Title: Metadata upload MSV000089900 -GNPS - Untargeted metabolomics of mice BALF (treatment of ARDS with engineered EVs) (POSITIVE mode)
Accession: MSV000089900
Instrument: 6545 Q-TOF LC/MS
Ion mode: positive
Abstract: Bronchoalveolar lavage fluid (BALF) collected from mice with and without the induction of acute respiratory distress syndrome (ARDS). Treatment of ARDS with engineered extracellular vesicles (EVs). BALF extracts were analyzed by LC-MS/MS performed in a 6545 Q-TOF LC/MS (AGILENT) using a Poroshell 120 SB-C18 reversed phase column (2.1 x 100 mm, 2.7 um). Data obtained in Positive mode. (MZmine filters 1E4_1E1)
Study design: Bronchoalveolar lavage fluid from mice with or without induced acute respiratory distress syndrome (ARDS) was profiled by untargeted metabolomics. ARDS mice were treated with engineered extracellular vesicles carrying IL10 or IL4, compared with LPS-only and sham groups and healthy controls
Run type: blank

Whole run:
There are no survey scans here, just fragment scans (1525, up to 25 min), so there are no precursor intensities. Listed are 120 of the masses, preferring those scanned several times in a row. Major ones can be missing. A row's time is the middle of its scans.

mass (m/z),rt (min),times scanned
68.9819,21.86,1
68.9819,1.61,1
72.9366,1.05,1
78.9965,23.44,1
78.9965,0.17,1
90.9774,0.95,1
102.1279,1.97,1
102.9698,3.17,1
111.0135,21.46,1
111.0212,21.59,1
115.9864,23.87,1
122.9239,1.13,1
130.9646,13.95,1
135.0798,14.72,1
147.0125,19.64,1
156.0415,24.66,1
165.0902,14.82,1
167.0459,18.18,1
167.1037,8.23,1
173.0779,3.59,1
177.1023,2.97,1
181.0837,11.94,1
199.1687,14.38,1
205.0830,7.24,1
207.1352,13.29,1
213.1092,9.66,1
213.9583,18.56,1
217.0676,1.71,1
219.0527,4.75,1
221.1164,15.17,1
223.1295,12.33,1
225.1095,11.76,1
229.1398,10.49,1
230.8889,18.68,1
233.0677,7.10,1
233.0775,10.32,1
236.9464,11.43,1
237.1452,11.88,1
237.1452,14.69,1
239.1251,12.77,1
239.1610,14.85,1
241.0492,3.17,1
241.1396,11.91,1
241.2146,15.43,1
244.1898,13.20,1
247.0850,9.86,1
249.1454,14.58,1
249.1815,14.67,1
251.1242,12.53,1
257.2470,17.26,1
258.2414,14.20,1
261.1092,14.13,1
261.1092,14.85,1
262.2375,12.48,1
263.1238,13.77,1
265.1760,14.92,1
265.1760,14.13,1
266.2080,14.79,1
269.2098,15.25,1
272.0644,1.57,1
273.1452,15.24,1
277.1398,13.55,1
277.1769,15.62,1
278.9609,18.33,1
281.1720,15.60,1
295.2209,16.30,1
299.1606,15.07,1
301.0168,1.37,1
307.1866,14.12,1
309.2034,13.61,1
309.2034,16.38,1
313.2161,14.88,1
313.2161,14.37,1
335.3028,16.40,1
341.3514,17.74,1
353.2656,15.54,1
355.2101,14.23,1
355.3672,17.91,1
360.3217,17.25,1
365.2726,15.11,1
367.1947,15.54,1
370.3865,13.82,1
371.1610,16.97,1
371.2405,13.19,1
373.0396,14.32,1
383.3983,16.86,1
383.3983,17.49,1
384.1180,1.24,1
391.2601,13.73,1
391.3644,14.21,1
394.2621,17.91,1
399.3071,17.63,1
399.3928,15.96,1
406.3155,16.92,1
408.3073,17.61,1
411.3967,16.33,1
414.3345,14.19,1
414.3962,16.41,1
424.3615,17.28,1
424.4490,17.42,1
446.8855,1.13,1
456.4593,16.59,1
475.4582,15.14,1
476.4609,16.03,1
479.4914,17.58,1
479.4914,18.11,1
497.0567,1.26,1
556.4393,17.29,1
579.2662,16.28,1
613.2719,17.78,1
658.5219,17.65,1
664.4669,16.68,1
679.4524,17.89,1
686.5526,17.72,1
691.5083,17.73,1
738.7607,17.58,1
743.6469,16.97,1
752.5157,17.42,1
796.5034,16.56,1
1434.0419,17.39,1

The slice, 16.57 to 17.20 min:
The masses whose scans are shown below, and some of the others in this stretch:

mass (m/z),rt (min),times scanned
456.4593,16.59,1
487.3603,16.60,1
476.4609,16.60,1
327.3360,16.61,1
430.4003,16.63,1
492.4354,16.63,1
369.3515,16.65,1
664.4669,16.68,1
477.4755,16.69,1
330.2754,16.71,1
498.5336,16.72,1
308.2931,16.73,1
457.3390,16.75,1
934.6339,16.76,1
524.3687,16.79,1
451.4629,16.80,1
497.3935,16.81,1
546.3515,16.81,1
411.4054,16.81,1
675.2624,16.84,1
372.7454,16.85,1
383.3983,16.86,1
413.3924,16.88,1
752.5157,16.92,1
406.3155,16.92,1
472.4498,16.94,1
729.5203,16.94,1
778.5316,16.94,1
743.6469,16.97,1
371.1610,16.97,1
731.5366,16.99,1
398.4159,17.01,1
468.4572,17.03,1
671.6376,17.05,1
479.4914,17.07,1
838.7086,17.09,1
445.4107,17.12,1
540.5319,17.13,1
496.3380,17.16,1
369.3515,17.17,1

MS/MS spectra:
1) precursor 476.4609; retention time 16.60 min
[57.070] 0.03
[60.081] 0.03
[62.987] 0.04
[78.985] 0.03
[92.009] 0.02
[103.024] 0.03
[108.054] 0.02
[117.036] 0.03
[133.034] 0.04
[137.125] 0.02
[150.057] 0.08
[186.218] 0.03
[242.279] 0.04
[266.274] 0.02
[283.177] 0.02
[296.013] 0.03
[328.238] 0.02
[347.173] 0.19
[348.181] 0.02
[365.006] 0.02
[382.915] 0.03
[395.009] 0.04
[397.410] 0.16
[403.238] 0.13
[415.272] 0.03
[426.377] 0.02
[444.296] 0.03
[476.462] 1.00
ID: No annotation.

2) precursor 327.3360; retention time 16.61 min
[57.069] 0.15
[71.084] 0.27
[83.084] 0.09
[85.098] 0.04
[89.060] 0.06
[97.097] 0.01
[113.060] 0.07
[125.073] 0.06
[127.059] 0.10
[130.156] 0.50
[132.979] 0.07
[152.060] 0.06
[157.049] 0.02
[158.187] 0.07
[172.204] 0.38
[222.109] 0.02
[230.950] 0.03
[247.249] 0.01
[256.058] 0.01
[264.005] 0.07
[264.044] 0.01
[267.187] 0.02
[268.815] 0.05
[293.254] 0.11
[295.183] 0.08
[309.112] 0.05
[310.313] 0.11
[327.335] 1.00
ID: Tentative composition C20H43N2O+. A better scan would help confirm this.

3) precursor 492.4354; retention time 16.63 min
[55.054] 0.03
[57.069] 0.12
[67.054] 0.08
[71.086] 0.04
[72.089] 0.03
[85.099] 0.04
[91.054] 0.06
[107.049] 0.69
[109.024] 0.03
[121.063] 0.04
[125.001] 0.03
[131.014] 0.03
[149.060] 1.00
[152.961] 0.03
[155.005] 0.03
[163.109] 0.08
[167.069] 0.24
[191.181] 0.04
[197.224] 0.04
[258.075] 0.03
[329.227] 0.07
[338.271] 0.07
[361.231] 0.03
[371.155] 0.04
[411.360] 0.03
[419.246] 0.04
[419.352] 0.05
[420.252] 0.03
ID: Tentatively octadecyl 3-(3-tert-butyl-4-hydroxyphenyl)propanoate, CCCCCCCCCCCCCCCCCCOC(=O)CCc1ccc(O)c(C(C)(C)C)c1 or a related isomer (C31H54O3, [M+NH4]+). (p = 0.66). Likely class: Fatty Acyls.
Fragment ions: 57.069 C4H9+; 67.054 C5H7+; 71.086 C5H11+; 91.054 C7H7+; 107.049 C7H7O+; 121.063 C8H9O+; 149.060 C9H9O2+; 167.069 C9H11O3+; 191.181 C14H23+; 197.224 C14H29+; 338.271 C20H36NO3+; 419.352 C27H47O3+

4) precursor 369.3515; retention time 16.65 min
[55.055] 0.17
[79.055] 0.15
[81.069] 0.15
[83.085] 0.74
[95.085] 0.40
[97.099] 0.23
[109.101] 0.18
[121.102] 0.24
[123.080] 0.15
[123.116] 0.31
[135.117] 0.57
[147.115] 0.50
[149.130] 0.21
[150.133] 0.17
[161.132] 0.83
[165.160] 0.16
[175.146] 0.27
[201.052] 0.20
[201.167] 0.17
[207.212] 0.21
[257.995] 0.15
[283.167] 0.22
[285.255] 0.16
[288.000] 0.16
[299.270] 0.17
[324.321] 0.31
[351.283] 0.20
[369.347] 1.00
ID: Ion formula C27H45+; adduct and structure open. (p = 0.91). Likely class: Steroids and steroid derivatives.
Fragment ions: 55.055 C4H7+; 79.055 C6H7+; 81.069 C6H9+; 83.085 C6H11+; 95.085 C7H11+; 97.099 C7H13+; 109.101 C8H13+; 121.102 C9H13+; 123.116 C9H15+; 135.117 C10H15+; 161.132 C12H17+; 175.146 C13H19+; 207.212 C15H27+; 285.255 C21H33+; 299.270 C22H35+; 369.347 C27H45+ (precursor)

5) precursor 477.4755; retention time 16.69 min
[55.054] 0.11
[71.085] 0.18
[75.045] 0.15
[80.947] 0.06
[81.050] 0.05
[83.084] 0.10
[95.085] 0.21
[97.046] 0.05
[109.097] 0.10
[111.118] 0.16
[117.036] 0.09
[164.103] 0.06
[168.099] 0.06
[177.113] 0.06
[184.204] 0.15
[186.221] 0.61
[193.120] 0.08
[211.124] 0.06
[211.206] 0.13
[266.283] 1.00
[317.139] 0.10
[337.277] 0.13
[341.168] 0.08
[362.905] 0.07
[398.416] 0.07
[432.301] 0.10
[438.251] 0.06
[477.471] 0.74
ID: Tentative formulas, best first: C31H61N2O+, score 0.24.

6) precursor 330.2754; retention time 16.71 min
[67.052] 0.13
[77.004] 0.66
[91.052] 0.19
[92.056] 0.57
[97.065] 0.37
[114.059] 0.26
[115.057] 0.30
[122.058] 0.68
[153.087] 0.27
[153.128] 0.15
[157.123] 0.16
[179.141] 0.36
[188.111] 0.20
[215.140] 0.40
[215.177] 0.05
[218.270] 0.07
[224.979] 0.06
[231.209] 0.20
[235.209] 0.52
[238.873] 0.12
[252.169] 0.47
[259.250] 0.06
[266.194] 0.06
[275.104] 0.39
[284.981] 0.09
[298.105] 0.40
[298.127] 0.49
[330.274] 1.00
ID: Ion formula C20H37NNaO+; adduct and structure open. This ion alone may not settle the call.

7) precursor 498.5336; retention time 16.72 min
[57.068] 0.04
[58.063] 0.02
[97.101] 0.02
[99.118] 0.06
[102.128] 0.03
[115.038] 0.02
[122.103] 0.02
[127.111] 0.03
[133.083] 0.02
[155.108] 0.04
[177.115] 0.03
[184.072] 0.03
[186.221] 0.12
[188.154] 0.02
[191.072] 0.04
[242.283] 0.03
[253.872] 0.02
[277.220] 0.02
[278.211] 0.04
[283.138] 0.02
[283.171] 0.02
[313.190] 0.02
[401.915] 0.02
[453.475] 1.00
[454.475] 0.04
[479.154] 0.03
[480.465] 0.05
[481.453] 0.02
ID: Neutral losses: C2H7N to 453.475.

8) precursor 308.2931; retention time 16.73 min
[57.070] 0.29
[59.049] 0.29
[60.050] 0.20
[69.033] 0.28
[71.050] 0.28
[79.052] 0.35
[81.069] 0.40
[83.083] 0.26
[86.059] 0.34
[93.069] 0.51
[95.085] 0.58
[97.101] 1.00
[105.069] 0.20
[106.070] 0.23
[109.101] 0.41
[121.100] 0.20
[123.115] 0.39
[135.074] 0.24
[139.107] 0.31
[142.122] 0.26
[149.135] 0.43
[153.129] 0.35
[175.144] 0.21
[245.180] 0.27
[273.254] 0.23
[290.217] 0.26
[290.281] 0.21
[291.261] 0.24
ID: Tentatively the lipid FA 20:2 amide (C20H37NO, [M+H]+). A better scan would help confirm this. (p = 0.53).
Fragment ions: 57.070 C4H9+; 59.049 C3H7O+; 69.033 C4H5O+; 71.050 C4H7O+; 81.069 C6H9+; 86.059 C4H8NO+; 93.069 C7H9+; 95.085 C7H11+; 97.101 C7H13+; 105.069 C8H9+; 109.101 C8H13+; 121.100 C9H13+; 123.115 C9H15+; 142.122 C8H16NO+; 153.129 C10H17O+; 273.254 C20H33+

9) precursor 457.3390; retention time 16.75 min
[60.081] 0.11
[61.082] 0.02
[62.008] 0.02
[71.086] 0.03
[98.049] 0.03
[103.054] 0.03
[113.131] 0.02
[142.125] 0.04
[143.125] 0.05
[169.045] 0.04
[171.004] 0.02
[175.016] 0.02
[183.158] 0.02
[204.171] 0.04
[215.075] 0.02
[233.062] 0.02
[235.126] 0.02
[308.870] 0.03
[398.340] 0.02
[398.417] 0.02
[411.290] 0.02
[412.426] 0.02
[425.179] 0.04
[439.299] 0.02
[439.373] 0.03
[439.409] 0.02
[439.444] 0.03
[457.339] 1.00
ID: Not annotated.

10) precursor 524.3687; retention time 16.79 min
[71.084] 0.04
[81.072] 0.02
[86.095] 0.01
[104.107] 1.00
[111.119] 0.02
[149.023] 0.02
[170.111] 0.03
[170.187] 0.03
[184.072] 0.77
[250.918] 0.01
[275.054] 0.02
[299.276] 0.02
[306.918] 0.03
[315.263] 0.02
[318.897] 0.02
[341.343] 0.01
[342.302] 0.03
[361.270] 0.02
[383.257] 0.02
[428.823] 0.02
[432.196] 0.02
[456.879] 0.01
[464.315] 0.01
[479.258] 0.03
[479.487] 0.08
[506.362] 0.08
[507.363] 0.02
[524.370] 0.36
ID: Ion formula C26H55NO7P+; adduct and structure open. (p = 1.00). Likely class: Glycerophospholipids.
Fragment ions: 71.084 C5H11+; 104.107 C5H14NO+; 184.072 C5H15NO4P+; 506.362 C26H53NO6P+; 524.370 C26H55NO7P+ (precursor)

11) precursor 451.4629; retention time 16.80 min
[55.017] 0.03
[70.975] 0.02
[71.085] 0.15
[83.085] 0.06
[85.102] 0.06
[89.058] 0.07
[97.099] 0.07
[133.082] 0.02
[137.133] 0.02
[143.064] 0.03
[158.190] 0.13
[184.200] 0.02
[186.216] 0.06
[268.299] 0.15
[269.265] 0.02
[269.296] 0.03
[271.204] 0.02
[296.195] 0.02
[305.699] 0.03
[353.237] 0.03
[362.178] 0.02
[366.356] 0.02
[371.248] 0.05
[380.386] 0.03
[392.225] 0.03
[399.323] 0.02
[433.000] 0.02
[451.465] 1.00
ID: Unassigned.

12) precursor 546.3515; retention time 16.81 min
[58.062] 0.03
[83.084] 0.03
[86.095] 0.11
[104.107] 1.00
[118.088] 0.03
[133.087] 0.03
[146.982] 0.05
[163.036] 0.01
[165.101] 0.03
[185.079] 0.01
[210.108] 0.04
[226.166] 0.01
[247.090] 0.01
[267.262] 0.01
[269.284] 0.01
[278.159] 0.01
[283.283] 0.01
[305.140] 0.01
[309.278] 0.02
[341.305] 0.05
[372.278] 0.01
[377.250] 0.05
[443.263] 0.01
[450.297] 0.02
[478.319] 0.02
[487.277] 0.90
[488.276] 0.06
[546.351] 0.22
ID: [M+Na]+ of LPC 18:0, C26H54NO7P; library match, given at the level the spectrum supports.
Fragment ions: 83.084 C6H11+; 86.095 C5H12N+; 104.107 C5H14NO+; 146.982 C2H5NaO4P+; 341.305 C21H41O3+; 487.277 C23H45NaO7P+; 546.351 C26H54NNaO7P+ (precursor)

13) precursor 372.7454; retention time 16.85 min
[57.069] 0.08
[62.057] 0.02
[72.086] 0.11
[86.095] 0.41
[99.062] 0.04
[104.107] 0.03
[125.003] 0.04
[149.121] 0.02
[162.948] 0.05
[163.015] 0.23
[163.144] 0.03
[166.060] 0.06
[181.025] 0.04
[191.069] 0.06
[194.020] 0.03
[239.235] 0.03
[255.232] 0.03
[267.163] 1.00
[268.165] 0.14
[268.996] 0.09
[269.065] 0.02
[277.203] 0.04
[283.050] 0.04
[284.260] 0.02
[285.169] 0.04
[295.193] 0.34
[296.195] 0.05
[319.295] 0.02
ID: No confident match or formula.

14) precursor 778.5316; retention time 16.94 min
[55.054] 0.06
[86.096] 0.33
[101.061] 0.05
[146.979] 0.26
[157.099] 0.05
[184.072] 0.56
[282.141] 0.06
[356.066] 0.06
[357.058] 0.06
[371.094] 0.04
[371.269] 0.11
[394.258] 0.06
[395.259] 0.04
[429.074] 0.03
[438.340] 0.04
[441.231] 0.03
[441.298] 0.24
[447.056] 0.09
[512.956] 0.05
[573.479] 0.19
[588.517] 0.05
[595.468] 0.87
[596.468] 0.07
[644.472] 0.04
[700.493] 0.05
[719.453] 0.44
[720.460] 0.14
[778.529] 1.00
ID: Likely the lipid PC 36:6 (C44H76NO8P, [M+H]+). (p = 0.82).
Fragment ions: 55.054 C4H7+; 86.096 C5H12N+; 101.061 C5H9O2+; 184.072 C5H15NO4P+; 394.258 C22H36NO5+; 700.493 C38H71NO8P+; 720.460 C40H67NO8P+

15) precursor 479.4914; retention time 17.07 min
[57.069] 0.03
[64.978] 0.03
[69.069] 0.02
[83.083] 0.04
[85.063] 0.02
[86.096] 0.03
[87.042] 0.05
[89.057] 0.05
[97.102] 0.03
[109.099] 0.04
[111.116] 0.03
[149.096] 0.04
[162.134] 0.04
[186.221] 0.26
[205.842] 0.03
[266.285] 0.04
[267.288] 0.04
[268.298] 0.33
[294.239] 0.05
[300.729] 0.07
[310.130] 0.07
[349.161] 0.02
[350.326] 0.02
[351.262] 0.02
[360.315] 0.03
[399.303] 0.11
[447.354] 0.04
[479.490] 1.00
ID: No confident match or formula.

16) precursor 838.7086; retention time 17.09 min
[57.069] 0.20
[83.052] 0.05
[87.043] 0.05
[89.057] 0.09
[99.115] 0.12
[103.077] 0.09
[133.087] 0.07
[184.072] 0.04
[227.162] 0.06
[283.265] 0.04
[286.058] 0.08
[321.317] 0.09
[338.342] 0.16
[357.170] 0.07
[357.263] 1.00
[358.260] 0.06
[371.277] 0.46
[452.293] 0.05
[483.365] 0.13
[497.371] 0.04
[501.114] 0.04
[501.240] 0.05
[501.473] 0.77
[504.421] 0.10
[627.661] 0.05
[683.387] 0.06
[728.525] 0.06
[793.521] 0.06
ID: Unassigned.

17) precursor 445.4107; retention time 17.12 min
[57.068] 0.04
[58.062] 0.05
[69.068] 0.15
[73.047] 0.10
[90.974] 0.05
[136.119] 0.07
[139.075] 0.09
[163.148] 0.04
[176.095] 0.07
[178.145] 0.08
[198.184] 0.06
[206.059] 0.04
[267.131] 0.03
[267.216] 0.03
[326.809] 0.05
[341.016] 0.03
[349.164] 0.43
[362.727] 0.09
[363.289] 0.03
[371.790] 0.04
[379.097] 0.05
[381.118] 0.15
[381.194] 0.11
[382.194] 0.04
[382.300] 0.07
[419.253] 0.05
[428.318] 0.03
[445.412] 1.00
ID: No confident match or formula.

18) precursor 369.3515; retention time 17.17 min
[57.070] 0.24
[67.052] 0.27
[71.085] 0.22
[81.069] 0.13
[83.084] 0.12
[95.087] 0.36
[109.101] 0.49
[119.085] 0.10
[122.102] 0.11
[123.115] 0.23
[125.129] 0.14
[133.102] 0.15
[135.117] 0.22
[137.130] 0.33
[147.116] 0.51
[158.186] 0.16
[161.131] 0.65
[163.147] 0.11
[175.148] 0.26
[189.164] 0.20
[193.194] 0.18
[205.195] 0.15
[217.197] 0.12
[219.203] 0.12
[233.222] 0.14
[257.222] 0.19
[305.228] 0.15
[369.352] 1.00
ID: Ion formula C27H45+; adduct and structure open. (p = 0.93).
Fragment ions: 57.070 C4H9+; 67.052 C5H7+; 71.085 C5H11+; 81.069 C6H9+; 83.084 C6H11+; 95.087 C7H11+; 109.101 C8H13+; 119.085 C9H11+; 133.102 C10H13+; 135.117 C10H15+; 147.116 C11H15+; 161.131 C12H17+; 163.147 C12H19+; 175.148 C13H19+; 189.164 C14H21+; 193.194 C14H25+; 205.195 C15H25+; 217.197 C16H25+; 369.352 C27H45+ (precursor)

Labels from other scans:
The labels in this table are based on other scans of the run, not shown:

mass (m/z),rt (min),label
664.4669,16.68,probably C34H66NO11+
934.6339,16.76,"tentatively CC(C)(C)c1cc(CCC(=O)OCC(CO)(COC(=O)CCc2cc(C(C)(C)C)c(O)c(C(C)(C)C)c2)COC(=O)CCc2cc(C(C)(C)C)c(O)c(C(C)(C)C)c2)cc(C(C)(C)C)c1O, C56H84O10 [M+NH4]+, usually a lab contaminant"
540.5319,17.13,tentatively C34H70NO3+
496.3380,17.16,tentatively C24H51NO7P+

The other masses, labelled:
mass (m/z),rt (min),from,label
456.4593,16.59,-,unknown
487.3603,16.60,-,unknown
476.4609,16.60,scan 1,unknown
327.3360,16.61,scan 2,tentatively C20H43N2O+
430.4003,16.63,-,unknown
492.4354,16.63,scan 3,"tentatively octadecyl 3-(3-tert-butyl-4-hydroxyphenyl)propanoate or an isomer, C31H54O3 [M+NH4]+, usually a lab contaminant"
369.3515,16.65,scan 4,C27H45+
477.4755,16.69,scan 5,unknown
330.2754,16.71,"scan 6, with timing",probably [M+Na]+ of the molecule that gives 308.2931 (tentatively FA 20:2 amide)
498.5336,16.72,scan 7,unknown
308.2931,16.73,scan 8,"tentatively FA 20:2 amide, C20H37NO [M+H]+"
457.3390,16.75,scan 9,unknown
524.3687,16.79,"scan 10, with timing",probably [M+H]+ of the molecule that gives 546.3515 (putatively LPC 18:0)
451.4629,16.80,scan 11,unknown
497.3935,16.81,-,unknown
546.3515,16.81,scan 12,"putatively LPC 18:0, C26H54NO7P [M+Na]+"
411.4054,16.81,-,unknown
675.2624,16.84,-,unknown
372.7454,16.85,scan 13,unknown
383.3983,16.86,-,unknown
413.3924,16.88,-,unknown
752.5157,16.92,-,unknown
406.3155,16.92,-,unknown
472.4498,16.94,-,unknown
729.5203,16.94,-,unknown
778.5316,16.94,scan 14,"likely PC 36:6, C44H76NO8P [M+H]+"
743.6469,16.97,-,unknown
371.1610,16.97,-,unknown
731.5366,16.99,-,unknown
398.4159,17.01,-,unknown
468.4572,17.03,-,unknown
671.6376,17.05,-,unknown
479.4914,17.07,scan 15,unknown
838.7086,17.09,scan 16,unknown
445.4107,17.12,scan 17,unknown
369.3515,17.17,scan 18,C27H45+

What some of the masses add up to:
- At 16.73 min, 2 masses probably come from one molecule, tentatively FA 20:2 amide (C20H37NO): 308.2931 [M+H]+ and 330.2754 [M+Na]+.
- At 16.81 min, 2 masses probably come from one molecule, putatively LPC 18:0 (C26H54NO7P): 546.3515 [M+Na]+ and 524.3687 [M+H]+.